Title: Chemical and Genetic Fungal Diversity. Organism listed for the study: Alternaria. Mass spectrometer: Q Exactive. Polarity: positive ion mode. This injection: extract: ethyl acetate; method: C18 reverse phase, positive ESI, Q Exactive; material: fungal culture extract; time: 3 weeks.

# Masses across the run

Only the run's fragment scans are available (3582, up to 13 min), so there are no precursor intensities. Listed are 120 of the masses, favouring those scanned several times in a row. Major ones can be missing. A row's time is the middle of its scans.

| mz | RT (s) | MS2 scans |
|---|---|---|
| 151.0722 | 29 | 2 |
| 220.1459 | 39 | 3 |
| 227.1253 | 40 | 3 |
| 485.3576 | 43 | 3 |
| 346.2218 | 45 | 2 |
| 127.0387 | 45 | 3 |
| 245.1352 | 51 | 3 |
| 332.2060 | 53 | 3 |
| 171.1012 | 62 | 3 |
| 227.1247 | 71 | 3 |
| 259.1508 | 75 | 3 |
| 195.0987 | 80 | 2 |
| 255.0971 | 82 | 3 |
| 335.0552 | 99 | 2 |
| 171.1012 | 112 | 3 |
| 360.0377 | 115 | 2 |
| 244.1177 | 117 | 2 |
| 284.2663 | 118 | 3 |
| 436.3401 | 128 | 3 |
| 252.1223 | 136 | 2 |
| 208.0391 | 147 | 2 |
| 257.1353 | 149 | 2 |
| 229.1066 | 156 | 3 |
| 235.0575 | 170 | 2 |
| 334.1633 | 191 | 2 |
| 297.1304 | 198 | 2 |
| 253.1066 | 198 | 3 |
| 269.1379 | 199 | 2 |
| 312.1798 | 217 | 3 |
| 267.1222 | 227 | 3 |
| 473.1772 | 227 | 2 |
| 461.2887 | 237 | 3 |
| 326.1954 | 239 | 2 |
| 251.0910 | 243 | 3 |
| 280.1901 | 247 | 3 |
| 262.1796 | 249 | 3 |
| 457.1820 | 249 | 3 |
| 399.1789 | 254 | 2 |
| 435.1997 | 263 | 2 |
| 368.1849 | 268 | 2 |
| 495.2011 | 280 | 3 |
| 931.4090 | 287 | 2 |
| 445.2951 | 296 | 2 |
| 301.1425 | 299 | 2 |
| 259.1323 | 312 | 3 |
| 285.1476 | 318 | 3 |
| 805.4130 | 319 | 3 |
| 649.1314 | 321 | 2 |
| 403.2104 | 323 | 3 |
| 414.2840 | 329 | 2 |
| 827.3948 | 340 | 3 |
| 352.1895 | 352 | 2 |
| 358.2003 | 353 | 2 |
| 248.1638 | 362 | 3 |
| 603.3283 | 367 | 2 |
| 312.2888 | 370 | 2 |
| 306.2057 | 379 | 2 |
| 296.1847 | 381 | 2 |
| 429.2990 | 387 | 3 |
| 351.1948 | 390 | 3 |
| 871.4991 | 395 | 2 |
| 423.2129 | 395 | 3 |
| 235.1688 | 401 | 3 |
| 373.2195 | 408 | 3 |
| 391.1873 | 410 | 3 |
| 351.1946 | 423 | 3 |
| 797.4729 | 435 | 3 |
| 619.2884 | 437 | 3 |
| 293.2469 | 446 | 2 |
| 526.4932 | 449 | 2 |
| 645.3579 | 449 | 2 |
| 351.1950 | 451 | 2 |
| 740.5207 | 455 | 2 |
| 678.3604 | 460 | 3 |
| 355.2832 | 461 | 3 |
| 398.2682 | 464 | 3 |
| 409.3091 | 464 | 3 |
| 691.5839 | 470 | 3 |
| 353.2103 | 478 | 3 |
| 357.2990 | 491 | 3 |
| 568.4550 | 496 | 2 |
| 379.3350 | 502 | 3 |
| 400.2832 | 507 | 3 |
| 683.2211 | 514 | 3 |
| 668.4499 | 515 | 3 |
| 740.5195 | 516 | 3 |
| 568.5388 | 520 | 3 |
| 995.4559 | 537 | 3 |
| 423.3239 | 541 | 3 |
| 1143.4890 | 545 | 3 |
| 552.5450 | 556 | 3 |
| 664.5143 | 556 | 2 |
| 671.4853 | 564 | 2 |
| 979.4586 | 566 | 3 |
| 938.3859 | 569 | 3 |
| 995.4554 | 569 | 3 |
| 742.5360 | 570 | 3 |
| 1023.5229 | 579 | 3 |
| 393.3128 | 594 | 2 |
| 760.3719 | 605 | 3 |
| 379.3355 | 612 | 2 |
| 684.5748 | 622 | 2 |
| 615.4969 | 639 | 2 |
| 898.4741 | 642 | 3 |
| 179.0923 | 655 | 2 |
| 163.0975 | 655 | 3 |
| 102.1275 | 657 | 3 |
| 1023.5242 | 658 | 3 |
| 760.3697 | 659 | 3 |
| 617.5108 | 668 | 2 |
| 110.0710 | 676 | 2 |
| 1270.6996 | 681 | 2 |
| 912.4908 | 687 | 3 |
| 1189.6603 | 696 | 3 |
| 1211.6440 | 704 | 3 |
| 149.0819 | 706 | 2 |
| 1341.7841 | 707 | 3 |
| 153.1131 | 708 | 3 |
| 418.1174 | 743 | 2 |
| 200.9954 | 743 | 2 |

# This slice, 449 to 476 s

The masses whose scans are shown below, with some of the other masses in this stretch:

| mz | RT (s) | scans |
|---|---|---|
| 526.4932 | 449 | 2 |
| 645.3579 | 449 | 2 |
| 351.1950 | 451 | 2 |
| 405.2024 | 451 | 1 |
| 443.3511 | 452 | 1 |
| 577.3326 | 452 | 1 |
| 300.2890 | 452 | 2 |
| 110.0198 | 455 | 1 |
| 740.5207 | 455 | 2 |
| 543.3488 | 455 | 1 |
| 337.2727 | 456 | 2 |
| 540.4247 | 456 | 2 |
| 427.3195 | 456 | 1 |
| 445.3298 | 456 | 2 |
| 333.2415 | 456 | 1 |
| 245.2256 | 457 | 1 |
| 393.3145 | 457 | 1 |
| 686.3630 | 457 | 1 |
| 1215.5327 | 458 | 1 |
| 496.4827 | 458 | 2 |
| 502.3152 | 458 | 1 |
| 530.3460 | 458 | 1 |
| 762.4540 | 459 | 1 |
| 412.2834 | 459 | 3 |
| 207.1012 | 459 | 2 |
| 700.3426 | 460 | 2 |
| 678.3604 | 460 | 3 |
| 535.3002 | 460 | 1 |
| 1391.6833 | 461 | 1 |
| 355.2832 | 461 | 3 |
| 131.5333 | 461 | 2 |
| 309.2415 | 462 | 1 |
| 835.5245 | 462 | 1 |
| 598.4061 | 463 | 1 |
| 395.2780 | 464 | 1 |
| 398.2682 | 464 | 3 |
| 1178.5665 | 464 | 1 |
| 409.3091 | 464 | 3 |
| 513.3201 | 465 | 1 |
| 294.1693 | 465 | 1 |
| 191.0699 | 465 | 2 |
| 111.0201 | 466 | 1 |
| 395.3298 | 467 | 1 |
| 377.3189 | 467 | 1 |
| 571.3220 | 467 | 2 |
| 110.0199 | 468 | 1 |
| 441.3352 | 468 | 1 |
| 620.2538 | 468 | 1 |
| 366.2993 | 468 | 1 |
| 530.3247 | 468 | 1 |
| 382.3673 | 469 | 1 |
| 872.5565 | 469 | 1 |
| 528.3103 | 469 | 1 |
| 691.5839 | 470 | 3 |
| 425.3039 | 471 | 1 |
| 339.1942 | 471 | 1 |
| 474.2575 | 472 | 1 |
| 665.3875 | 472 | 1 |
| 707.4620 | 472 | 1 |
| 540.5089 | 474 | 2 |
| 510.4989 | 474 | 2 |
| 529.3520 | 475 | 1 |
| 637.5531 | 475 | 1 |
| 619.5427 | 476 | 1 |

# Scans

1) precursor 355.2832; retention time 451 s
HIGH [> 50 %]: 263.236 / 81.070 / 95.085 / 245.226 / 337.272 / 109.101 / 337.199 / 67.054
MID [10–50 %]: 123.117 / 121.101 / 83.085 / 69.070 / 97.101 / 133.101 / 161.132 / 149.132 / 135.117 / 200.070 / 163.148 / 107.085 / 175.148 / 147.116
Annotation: Mass differences fit H2O to 337.272. C21H39O4+; most likely C21H38O4 as [M+H]+. No structure assigned.

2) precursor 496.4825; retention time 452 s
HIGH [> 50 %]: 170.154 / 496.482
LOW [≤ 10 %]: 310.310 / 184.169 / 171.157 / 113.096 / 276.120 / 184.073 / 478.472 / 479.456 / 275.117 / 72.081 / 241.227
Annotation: C30H62N3O2+; most likely C30H61N3O2 as [M+H]+. No structure assigned. A better scan would help confirm this.

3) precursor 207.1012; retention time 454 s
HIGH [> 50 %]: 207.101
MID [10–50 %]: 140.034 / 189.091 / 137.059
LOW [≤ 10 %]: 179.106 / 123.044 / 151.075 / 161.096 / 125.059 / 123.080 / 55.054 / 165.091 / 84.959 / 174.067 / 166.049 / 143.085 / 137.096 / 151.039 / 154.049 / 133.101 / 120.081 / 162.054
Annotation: Mass differences fit H2O to 189.091, CO to 179.106, C2H2O to 165.091, CH2O2 to 161.096. Ion formula C12H15O3+; adduct and structure open.

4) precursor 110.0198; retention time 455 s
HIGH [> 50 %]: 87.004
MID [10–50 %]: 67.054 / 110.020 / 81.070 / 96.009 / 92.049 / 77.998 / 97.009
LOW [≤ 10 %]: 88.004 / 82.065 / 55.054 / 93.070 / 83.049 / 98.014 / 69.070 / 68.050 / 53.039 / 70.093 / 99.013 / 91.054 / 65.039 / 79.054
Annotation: Likely inorganic or metal-containing ion. A better scan would help confirm this.

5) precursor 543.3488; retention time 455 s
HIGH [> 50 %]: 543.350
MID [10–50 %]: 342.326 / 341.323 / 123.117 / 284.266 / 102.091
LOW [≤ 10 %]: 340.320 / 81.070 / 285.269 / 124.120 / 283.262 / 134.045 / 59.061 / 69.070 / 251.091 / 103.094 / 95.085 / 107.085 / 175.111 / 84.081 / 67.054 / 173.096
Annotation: Small ions: 123.117 C9H15+, 102.091 C5H12NO+, 81.070 C6H9+, 69.070 C5H9+, 59.061 C2H7N2+.

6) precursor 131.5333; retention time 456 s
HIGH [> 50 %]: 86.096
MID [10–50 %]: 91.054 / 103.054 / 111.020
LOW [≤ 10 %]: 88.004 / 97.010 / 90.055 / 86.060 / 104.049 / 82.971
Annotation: No annotation.

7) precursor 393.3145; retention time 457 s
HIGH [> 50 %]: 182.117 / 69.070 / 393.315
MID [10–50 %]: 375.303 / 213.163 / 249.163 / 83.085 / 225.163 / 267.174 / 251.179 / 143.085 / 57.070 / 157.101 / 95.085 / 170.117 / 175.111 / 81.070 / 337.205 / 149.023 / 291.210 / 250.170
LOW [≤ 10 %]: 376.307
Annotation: Mass differences fit H2O to 375.303. Ion formula C28H41O+; adduct and structure open.

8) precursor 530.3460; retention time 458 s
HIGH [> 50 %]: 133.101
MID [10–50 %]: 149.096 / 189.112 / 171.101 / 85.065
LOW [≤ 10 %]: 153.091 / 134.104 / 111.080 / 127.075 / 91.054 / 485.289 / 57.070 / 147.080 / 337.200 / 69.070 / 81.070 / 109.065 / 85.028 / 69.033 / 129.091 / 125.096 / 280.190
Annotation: C31H48NO6+; most likely C31H44O6 as [M+NH4]+. No structure assigned.

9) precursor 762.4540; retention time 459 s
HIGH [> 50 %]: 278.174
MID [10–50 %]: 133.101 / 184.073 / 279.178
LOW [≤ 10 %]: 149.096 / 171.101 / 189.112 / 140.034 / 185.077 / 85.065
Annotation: Small ions: 149.096 C10H13O+, 133.101 C10H13+.

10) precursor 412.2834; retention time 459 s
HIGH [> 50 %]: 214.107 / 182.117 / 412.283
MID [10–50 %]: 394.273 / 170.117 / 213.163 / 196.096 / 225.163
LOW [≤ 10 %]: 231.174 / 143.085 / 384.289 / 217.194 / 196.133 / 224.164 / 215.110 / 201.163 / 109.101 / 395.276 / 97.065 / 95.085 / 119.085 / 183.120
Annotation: Mass differences fit H2O to 394.273. Ion formula C26H38NO3+; adduct and structure open. Class: Prenol lipids.

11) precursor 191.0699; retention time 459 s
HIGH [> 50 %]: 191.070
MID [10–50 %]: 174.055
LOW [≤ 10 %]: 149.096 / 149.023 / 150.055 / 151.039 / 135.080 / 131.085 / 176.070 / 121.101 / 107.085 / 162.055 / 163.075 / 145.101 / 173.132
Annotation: Likely calcium adduct ion: CaC5H15N2O3+.

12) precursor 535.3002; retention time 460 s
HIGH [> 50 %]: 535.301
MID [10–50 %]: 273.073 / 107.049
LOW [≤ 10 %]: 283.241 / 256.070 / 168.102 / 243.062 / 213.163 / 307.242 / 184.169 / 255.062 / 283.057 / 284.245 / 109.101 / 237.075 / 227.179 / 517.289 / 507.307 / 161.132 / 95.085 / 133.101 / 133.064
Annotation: Appears at about the same time as scan 8, and the two masses fit one molecule, C31H44O6, as [M+NH4]+ there and [M+Na]+ here. Without that clue: Mass differences fit H2O to 517.289. Small ions: 161.132 C12H17+, 133.101 C10H13+, 109.101 C8H13+, 107.049 C7H7O+, 95.085 C7H11+.

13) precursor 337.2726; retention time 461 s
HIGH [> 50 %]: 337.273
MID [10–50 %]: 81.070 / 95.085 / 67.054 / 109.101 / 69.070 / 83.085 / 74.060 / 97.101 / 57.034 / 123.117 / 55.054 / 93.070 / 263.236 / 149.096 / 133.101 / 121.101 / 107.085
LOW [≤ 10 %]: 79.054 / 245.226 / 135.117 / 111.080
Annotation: A weak lead: MG 18:2, C21H38O4, [M+H-H2O]+.

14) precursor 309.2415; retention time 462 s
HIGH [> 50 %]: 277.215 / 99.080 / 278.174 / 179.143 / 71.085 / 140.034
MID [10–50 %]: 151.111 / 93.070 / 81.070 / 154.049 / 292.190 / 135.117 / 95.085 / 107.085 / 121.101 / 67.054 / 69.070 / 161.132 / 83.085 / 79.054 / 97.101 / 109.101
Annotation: Mass differences fit CH4O to 277.215. A weak lead: FA 18:3;O methyl ester, C19H32O3, [M+H]+.

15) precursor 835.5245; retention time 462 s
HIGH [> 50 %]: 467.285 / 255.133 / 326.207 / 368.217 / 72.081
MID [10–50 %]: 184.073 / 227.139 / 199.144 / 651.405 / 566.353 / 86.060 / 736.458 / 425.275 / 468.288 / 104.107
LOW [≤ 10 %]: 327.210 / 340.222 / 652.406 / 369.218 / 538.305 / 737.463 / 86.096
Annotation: Small ions: 104.107 C5H14NO+, 86.096 C5H12N+, 86.060 C4H8NO+, 72.081 C4H10N+.

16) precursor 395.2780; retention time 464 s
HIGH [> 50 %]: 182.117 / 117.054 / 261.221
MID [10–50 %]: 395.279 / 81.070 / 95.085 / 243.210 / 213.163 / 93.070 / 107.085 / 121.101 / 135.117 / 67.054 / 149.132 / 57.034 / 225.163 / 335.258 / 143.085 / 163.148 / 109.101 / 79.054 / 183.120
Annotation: Mass differences fit C2H4O2 to 335.258. Ion formula C23H39O5+; adduct and structure open.

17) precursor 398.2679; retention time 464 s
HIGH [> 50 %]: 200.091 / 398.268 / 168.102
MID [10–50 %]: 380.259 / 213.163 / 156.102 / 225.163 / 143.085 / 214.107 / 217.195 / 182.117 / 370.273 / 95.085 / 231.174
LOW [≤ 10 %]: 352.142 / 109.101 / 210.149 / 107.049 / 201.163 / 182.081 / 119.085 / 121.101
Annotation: Mass differences fit CO to 370.273. Ion formula probably C25H36NO3+.
Ranked candidates: CC1CC(C)C2C(C=CC(C3(C)OC3C)C2C(=O)C2=C(O)C(C(C)C)N(C)C2=O)C1 as [M+H-H2O]+ (0.14) | CC=C(C)C1C(C)=CC2C=CCC(C)C2C1C(O)=C1C(=O)C(C(C)C)N(C)C1=O as [M+H]+ (in silico) (0.04) | none of these (0.82)

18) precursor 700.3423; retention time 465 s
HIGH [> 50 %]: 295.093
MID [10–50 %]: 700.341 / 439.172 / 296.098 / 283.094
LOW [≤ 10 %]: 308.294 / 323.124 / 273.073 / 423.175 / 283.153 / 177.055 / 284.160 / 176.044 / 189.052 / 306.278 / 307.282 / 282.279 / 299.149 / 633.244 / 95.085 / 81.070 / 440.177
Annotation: No annotation.

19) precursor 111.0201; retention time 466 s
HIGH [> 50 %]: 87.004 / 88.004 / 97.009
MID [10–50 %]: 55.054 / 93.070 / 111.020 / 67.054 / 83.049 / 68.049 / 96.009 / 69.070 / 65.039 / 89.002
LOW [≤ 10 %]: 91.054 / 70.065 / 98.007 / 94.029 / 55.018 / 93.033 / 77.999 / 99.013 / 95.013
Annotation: Small ions: 55.018 C3H3O+.

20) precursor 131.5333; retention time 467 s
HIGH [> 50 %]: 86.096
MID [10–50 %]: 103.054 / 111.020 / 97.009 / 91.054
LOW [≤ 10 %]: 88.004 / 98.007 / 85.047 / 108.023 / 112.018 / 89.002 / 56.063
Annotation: No annotation.

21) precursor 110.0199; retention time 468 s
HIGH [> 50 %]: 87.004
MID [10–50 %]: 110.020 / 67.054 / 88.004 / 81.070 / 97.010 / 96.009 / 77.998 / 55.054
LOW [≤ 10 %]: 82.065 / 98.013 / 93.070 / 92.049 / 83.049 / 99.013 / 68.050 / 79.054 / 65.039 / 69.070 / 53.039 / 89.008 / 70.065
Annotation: Likely inorganic or metal-containing ion. A better scan would help confirm this.

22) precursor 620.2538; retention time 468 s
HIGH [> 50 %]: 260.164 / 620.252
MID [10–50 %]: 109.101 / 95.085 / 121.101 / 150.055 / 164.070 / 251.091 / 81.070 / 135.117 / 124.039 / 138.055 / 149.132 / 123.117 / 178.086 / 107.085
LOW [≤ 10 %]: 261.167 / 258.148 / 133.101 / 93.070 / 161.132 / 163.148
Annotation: Small ions: 135.117 C10H15+, 121.101 C9H13+, 109.101 C8H13+, 95.085 C7H11+, 81.070 C6H9+. Ranked ion formulas (unconfirmed): C27H42NO15+ 0.84.

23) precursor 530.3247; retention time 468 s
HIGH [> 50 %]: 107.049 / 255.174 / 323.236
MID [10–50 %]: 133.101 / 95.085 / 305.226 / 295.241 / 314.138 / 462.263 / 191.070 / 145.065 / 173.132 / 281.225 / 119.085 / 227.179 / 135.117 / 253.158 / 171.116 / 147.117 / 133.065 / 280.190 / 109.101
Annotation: Mass differences fit C5H8 to 462.263. C34H44NO4+; most likely C34H43NO4 as [M+H]+. No structure assigned.

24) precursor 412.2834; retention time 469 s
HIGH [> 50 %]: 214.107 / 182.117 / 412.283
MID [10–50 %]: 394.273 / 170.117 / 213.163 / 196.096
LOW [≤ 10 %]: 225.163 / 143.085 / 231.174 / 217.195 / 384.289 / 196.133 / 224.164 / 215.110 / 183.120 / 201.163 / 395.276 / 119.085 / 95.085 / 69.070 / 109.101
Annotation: Mass differences fit H2O to 394.273. Ion formula C26H38NO3+; adduct and structure open. Class: Prenol lipids.

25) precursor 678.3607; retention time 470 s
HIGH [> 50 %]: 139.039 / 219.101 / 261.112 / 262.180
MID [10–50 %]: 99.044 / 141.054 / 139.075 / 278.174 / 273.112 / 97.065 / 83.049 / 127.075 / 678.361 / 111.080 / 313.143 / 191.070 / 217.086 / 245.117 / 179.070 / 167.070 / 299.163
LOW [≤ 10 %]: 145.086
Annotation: Small ions: 141.054 C7H9O3+, 139.039 C7H7O3+, 99.044 C5H7O2+, 97.065 C6H9O+, 83.049 C5H7O+. Ranked ion formulas (unconfirmed): C39H52NO9+ 0.11.

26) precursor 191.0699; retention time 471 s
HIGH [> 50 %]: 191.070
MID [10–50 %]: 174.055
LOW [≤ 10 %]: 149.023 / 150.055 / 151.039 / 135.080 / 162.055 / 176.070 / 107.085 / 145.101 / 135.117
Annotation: Likely calcium adduct ion: CaC5H15N2O3+.

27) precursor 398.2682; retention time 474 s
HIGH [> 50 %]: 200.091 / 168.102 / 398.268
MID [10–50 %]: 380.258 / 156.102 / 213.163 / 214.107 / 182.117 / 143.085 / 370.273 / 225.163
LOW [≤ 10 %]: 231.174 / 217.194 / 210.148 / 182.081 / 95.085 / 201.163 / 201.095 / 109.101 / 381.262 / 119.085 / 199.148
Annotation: Mass differences fit H2O to 380.258, CO to 370.273. Ion formula probably C25H36NO3+.
Ranked candidates: CC1CC(C)C2C(C=CC(C3(C)OC3C)C2C(=O)C2=C(O)C(C(C)C)N(C)C2=O)C1 as [M+H-H2O]+ (0.14) | CC=C(C)C1C(C)=CC2C=CCC(C)C2C1C(O)=C1C(=O)C(C(C)C)N(C)C1=O as [M+H]+ (in silico) (0.04) | none of these (0.82)

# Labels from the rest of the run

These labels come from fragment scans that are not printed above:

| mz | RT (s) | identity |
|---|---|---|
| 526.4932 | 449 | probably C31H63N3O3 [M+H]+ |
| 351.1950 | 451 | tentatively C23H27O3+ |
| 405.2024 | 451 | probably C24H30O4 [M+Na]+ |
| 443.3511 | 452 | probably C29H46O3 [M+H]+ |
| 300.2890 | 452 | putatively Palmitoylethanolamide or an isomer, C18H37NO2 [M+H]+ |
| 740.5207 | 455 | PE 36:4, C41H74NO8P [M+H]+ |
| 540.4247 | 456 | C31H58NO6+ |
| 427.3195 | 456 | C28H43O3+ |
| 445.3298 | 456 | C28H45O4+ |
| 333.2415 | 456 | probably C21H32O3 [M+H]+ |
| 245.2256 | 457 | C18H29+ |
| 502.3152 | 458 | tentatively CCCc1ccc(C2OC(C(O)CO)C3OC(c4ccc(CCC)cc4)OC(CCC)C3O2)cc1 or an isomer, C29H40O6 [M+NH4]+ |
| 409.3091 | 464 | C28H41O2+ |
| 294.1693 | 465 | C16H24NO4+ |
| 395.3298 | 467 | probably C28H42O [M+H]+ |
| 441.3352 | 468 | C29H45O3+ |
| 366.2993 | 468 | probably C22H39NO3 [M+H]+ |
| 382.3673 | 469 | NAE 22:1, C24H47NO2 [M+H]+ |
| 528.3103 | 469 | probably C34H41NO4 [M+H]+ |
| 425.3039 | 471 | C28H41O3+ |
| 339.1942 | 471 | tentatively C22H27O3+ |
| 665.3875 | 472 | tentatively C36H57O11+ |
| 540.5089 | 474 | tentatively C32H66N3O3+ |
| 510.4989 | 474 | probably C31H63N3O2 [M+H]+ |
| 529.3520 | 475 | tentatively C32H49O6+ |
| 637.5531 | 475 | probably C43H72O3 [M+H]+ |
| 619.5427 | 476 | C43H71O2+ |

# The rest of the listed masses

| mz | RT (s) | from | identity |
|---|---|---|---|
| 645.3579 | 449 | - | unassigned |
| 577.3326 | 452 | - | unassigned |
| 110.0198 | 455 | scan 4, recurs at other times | probably an inorganic or metal-containing ion (perhaps background, or a peak's tail) |
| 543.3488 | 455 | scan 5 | unassigned |
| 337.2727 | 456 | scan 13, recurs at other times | tentatively MG 18:2, C21H38O4 [M+H-H2O]+ (perhaps background, or a peak's tail) |
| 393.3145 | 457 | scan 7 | C28H41O+ |
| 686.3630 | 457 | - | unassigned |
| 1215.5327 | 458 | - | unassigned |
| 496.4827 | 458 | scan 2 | probably C30H61N3O2 [M+H]+ |
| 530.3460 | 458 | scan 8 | probably C31H44O6 [M+NH4]+ |
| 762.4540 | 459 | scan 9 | unassigned |
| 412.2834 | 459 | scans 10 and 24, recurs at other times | C26H38NO3+ (perhaps background, or a peak's tail) |
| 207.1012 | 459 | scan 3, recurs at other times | C12H15O3+ (perhaps background, or a peak's tail) |
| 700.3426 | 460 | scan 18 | unassigned |
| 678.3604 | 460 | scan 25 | unassigned |
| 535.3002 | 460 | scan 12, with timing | probably [M+Na]+ of the molecule that gives 530.3460 (C31H44O6) |
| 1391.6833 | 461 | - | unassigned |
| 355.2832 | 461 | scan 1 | probably C21H38O4 [M+H]+ |
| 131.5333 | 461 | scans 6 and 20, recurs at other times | unassigned (perhaps background, or a peak's tail) |
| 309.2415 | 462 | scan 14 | tentatively FA 18:3;O methyl ester, C19H32O3 [M+H]+ |
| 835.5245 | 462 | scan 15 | unassigned |
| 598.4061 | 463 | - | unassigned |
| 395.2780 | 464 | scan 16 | C23H39O5+ |
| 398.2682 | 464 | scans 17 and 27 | tentatively C25H36NO3+ |
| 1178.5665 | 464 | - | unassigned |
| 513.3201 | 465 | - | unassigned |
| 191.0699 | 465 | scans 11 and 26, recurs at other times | probably a calcium adduct ion (perhaps background, or a peak's tail) |
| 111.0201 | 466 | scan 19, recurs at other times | unassigned (perhaps background, or a peak's tail) |
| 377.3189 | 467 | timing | probably [M+H-H2O]+ of the molecule that gives 395.3298 (C28H42O) |
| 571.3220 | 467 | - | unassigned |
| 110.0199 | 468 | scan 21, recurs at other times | probably an inorganic or metal-containing ion (perhaps background, or a peak's tail) |
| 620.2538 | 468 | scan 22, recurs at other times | unassigned (perhaps background, or a peak's tail) |
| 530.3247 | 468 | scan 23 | probably C34H43NO4 [M+H]+ |
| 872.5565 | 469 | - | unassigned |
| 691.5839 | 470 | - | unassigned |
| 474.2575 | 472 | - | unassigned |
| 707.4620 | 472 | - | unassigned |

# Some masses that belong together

- At 458 s, 2 masses probably come from one molecule, C31H44O6: 530.3460 [M+NH4]+ and 535.3002 [M+Na]+.
- At 467 s, 2 masses probably come from one molecule, C28H42O: 395.3298 [M+H]+ and 377.3189 [M+H-H2O]+.